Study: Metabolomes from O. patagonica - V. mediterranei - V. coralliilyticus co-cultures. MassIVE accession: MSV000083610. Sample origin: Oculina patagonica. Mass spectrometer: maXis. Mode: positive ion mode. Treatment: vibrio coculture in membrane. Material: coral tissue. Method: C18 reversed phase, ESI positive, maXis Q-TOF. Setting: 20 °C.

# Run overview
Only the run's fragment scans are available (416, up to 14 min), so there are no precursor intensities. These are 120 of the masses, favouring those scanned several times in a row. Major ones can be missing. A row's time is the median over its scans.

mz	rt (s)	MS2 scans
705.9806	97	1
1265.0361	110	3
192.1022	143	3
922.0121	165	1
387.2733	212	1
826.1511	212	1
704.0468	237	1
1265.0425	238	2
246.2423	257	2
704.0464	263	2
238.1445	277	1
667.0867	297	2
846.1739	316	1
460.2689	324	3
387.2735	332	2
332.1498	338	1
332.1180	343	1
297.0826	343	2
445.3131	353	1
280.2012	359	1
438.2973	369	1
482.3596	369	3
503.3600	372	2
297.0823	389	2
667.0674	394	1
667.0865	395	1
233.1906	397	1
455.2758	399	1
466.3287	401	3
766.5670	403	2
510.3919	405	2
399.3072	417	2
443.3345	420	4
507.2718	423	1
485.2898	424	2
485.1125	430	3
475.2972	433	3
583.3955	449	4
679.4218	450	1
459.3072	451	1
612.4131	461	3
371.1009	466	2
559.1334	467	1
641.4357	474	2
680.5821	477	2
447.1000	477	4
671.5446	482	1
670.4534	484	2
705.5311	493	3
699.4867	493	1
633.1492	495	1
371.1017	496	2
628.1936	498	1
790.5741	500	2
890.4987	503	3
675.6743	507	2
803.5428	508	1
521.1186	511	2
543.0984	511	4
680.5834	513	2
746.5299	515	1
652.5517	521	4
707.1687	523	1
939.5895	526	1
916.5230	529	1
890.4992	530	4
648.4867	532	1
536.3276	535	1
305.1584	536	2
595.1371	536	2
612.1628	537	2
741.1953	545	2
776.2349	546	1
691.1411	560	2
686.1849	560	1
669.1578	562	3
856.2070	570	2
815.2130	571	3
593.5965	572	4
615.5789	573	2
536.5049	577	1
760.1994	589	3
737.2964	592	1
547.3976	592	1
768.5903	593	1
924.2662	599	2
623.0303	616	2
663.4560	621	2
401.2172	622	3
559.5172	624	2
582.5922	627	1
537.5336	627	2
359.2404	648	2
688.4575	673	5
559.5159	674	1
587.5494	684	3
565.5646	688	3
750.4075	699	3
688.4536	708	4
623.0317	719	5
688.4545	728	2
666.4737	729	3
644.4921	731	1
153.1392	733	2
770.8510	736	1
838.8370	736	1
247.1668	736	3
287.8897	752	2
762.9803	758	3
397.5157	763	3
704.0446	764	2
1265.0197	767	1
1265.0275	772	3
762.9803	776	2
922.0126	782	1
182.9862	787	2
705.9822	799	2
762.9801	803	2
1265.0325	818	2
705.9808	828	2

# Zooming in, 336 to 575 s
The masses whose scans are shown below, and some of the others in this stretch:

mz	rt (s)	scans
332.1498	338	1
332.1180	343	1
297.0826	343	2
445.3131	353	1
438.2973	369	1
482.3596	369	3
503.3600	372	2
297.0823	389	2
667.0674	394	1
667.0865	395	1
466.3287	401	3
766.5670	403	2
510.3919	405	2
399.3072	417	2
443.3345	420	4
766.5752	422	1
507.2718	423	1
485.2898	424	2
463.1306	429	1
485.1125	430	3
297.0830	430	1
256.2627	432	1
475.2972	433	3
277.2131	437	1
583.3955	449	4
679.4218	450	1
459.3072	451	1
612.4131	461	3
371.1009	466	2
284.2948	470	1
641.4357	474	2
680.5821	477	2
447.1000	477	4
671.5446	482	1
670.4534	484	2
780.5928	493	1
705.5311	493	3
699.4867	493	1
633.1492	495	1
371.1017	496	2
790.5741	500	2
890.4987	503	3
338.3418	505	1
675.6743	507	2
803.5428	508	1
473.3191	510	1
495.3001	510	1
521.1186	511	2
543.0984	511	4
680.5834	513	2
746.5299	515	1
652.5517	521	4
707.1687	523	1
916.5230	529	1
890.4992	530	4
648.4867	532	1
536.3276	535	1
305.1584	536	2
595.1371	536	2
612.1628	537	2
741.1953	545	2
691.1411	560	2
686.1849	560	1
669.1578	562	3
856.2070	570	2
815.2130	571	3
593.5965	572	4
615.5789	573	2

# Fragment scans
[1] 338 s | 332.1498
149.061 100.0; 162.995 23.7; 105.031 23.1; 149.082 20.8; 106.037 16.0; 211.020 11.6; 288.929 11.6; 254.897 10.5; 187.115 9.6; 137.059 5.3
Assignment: Peaks explained: 149.082 C6H13O4+, 149.061 C9H9O2+. Ion formula probably C18H22NO5+.

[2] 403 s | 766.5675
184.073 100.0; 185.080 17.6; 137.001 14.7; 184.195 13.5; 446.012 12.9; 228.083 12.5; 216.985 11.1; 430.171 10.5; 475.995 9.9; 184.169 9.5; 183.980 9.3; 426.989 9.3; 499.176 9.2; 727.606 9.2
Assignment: Ion formula probably C44H81NO7P+. This scan alone may not settle the call.

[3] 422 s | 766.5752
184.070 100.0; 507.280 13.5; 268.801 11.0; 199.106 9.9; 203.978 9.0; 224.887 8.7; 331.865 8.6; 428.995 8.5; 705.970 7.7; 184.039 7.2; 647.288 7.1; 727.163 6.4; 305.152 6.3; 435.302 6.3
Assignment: Fragment formulas: 435.302 C26H44O3P+, 184.039 C11H6NO2+. Ion formula probably C44H81NO7P+.

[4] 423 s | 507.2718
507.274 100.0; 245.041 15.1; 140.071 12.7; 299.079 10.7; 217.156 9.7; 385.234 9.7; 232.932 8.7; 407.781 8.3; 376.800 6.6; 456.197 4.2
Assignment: Ion formula probably C29H40NaO6+. Another ion of the same compound would help confirm this.

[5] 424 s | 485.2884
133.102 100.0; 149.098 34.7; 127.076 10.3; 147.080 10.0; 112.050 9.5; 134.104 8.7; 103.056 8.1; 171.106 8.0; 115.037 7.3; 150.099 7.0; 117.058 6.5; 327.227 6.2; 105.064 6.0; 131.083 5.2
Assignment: Assigned product ions: 147.080 C10H11O+, 133.102 C10H13+, 127.076 C7H11O2+. [M+H]+ of C29H40O6, probably CCCc1ccc(C2OC(C(O)CO)C3OC(c4ccc(CCC)cc4)OC(CCC)C3O2)cc1.
Structure candidates for C29H40O6 [M+H]+, most likely first:
83% CCCc1ccc(C2OC(C(O)CO)C3OC(c4ccc(CCC)cc4)OC(CCC)C3O2)cc1
17% none of these

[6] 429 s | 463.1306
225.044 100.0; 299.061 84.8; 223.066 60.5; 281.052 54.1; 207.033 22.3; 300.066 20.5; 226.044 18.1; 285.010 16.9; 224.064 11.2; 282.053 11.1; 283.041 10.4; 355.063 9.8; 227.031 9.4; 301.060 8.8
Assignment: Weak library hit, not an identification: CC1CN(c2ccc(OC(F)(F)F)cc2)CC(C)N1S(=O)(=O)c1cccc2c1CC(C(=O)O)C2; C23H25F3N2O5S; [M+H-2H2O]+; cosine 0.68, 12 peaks. No formula scored well.

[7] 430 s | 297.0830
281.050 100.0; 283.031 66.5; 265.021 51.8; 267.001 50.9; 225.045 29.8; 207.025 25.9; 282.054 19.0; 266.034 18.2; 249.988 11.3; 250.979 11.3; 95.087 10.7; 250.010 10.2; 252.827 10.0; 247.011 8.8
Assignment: Likely siloxane background ion.

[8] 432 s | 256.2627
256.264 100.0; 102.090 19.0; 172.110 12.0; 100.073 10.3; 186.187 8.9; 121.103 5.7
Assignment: Ion formula probably C16H34NO+. This scan alone may not settle the call.

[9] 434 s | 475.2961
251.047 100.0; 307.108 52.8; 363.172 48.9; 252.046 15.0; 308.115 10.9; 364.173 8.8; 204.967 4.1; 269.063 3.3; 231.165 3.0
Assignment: Assigned product ions: 307.108 C16H20O4P+, 251.047 C12H12O4P+. Likely formula C28H43O4P ([M+H]+, ion C28H44O4P+).

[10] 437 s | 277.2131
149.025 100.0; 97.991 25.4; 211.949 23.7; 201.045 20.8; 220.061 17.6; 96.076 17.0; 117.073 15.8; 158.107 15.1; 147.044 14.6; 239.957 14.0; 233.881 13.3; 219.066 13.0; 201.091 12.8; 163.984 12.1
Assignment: The ion is C16H30NaO2+. Another ion of the same compound would help confirm this. Much of the strong signal is not assigned to this ion.

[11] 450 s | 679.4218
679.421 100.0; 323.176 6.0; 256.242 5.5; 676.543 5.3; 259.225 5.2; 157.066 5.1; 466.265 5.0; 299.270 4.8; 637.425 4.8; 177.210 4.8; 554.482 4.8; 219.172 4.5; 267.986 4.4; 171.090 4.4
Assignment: Ion formula probably C39H60NaO8+. Another ion of the same compound would help confirm this.

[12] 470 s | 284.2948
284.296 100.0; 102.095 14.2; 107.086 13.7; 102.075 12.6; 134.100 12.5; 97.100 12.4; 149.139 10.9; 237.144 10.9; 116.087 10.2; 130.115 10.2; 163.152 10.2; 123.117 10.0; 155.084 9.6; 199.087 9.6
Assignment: Fragments: 123.117 C9H15+, 107.086 C8H11+, 97.100 C7H13+. Ion formula probably C18H38NO+.

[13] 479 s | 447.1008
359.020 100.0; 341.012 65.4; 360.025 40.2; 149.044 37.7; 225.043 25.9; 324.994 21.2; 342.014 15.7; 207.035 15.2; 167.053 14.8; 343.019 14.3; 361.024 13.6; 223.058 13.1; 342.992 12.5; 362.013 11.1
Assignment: Likely siloxane background ion. This scan alone may not settle the call.

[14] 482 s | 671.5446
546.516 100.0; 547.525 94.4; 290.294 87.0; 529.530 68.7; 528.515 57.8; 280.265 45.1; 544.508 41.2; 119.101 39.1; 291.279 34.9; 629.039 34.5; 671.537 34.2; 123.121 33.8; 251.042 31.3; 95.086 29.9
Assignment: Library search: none. No formula scored well. Low-mass fragments fit 95.086 C7H11+.

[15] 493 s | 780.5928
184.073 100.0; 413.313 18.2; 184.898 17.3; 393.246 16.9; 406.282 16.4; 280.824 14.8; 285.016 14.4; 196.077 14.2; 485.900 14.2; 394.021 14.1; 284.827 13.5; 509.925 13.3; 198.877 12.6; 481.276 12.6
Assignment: Assigned ions: 285.016 C11H10O7P+, 184.073 C5H15NO4P+. Ion formula probably C45H83NO7P+.

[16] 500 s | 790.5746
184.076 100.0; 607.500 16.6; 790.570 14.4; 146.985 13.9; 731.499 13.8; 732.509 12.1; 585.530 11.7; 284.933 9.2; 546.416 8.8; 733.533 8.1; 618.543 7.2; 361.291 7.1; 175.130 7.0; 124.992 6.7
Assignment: Likely the lipid PC O-38:6;O (C46H82NO8P, [M+H-H2O]+). This scan alone may not settle the call.

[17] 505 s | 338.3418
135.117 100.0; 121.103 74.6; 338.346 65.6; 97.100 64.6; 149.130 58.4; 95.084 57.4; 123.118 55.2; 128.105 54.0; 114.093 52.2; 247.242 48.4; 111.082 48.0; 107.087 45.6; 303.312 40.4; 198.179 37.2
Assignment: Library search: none. No formula scored well. Low-mass fragments fit 111.082 C7H11O+, 107.087 C8H11+.

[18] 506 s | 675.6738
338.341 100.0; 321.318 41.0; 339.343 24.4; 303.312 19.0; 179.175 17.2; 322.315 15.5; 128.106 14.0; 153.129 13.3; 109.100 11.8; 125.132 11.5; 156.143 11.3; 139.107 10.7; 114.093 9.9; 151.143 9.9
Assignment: Ion formula probably C44H87N2O2+. Another ion of the same compound would help confirm this. Much of the strong signal is not assigned to this ion.

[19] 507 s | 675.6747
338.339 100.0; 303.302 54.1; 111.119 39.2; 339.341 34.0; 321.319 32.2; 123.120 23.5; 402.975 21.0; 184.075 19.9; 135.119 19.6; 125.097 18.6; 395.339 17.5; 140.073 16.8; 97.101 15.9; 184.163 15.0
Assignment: The ion is C44H87N2O2+. This scan alone may not settle the call. Much of the strong signal is not assigned to this ion.

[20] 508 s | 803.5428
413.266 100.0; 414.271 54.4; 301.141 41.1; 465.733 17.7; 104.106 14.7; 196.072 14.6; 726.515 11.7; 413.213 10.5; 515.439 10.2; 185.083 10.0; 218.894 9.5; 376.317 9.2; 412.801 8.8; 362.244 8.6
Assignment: Ion formula probably C48H76NaO8+.

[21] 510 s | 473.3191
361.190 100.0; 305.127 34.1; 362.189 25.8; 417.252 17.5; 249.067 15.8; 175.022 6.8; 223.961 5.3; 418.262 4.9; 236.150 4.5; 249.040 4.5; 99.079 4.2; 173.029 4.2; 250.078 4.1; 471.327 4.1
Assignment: The ion is C29H46O3P+. This scan alone may not settle the call.

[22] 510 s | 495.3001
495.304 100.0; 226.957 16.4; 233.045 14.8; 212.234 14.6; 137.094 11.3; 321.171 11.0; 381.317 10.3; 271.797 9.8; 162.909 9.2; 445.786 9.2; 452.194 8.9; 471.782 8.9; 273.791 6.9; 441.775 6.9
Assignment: The ion is C29H45NaO3P+. Another ion of the same compound would help confirm this.

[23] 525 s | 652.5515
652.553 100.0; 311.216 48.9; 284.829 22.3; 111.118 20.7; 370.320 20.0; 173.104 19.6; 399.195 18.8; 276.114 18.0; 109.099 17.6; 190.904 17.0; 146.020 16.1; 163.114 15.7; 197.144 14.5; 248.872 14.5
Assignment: Ion formula probably C39H74NO6+.

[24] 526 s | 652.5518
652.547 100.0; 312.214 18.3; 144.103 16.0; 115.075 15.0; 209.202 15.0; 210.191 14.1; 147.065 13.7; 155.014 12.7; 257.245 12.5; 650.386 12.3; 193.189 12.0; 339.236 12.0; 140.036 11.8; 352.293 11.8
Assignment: Assigned product ions: 144.103 C7H14NO2+, 115.075 C6H11O2+. Ion formula probably C39H74NO6+.

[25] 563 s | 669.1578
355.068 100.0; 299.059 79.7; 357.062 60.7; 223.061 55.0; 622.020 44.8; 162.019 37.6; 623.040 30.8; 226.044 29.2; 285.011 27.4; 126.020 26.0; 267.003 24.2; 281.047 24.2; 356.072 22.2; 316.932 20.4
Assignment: Likely siloxane background ion. This scan alone may not settle the call.

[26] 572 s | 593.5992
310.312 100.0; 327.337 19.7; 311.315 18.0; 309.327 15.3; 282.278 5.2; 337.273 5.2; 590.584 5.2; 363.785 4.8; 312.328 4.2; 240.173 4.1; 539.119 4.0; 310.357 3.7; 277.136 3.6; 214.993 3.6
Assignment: Likely formula C38H76N2O2 ([M+H]+, ion C38H77N2O2+). This scan alone may not settle the call.
Structure candidates for C38H76N2O2 [M+H]+, most likely first:
36% CCCCCCCCCCCCCCCCCC(=O)NCCNC(=O)CCCCCCCCCCCCCCCCC
5% CC(C)CCCCCCCCCCCCCCC(=O)NCCNC(=O)CCCCCCCCCCCCCCC(C)C
59% none of these

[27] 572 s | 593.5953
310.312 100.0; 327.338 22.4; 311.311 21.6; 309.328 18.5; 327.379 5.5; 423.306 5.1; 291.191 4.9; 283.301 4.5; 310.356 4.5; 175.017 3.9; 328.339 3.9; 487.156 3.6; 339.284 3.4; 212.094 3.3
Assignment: Likely formula C38H76N2O2 ([M+H]+, ion C38H77N2O2+). This scan alone may not settle the call.
Structure candidates for C38H76N2O2 [M+H]+, most likely first:
36% CCCCCCCCCCCCCCCCCC(=O)NCCNC(=O)CCCCCCCCCCCCCCCCC
5% CC(C)CCCCCCCCCCCCCCC(=O)NCCNC(=O)CCCCCCCCCCCCCCC(C)C
59% none of these

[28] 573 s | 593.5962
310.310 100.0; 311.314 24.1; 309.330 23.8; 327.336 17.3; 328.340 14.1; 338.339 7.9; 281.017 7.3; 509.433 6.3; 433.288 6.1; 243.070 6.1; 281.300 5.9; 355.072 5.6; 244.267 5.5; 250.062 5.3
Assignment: Likely formula C38H76N2O2 ([M+H]+, ion C38H77N2O2+). This scan alone may not settle the call.
Structure candidates for C38H76N2O2 [M+H]+, most likely first:
36% CCCCCCCCCCCCCCCCCC(=O)NCCNC(=O)CCCCCCCCCCCCCCCCC
5% CC(C)CCCCCCCCCCCCCCC(=O)NCCNC(=O)CCCCCCCCCCCCCCC(C)C
59% none of these

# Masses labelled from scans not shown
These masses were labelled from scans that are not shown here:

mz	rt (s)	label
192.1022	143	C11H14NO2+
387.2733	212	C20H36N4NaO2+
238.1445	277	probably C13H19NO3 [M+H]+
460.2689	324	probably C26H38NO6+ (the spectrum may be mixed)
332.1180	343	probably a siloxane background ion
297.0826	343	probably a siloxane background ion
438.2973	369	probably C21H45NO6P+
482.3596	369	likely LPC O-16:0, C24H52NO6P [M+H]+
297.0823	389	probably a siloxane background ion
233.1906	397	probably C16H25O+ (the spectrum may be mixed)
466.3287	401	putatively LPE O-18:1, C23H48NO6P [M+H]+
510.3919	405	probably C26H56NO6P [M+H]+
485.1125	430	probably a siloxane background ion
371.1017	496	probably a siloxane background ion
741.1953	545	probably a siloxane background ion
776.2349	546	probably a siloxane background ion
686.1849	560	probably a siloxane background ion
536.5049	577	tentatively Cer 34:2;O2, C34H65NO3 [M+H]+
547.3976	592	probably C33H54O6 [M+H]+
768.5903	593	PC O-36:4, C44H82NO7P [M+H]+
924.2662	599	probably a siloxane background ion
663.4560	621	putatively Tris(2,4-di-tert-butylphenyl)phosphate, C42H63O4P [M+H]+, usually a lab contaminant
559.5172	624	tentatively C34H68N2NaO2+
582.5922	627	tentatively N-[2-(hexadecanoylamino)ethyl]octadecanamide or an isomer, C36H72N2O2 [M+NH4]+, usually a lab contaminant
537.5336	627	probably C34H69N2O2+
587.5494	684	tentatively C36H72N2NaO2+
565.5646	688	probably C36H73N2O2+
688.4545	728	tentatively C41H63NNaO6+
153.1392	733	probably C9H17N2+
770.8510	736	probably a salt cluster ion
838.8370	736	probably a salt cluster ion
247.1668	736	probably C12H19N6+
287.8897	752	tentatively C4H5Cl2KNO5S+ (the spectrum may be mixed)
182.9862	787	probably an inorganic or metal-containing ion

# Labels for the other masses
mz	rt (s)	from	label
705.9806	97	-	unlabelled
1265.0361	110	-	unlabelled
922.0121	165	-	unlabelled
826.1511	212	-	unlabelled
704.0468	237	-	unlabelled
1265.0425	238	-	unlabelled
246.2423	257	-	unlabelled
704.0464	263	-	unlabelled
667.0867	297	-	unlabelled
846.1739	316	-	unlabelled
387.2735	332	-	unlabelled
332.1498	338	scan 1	tentatively C18H22NO5+
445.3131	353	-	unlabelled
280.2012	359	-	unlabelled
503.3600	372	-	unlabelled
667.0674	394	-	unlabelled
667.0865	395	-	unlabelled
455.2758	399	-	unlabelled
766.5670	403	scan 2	tentatively C44H81NO7P+
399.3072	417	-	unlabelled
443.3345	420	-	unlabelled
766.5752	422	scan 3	tentatively C44H81NO7P+
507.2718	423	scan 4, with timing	probably [M+Na]+ of the molecule that gives 485.2898 (C29H40O6)
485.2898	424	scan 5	likely CCCc1ccc(C2OC(C(O)CO)C3OC(c4ccc(CCC)cc4)OC(CCC)C3O2)cc1, C29H40O6 [M+H]+
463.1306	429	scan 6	unlabelled
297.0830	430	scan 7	probably a siloxane background ion
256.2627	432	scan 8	tentatively C16H34NO+
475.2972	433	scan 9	probably C28H43O4P [M+H]+
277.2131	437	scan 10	probably C16H30NaO2+ (the spectrum may be mixed)
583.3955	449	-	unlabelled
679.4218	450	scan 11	tentatively C39H60NaO8+
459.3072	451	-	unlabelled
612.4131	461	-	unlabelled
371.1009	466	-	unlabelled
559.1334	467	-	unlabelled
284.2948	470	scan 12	tentatively C18H38NO+
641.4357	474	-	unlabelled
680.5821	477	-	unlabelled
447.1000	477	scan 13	probably a siloxane background ion
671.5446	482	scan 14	unlabelled
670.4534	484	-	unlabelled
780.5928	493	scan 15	tentatively C45H83NO7P+
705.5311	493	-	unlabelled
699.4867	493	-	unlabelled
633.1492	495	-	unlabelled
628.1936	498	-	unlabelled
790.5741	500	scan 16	likely PC O-38:6;O, C46H82NO8P [M+H-H2O]+
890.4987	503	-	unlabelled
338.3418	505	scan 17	unlabelled
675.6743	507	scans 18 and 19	tentatively C44H87N2O2+ (the spectrum may be mixed)
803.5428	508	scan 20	tentatively C48H76NaO8+
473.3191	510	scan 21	probably C29H46O3P+
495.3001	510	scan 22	probably C29H45NaO3P+
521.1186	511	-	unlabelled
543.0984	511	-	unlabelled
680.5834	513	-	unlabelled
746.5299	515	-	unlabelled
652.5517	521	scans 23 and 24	tentatively C39H74NO6+
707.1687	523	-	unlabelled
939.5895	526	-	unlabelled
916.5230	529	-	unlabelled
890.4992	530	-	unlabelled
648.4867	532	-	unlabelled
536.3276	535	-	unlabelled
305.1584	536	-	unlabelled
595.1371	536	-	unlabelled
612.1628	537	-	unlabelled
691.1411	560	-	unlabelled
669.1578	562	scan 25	probably a siloxane background ion
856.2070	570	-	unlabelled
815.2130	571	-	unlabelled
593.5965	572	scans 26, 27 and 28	probably C38H76N2O2 [M+H]+
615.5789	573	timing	probably [M+Na]+ of the molecule that gives 593.5965 (C38H76N2O2)
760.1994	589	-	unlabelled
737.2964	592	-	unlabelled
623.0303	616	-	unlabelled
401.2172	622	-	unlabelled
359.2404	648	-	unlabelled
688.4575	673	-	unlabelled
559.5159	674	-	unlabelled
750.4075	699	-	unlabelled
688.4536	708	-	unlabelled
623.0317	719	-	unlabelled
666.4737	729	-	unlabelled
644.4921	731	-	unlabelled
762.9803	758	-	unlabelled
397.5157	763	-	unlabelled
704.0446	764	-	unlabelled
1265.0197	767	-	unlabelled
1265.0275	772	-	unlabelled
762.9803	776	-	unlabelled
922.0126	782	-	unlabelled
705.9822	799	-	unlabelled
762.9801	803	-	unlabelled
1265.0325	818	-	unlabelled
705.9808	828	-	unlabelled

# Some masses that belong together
- At 424 s, 2 masses probably come from one molecule, likely CCCc1ccc(C2OC(C(O)CO)C3OC(c4ccc(CCC)cc4)OC(CCC)C3O2)cc1 (C29H40O6): 485.2898 [M+H]+ and 507.2718 [M+Na]+.
- At 572 s, 2 masses probably come from one molecule, C38H76N2O2: 593.5965 [M+H]+ and 615.5789 [M+Na]+.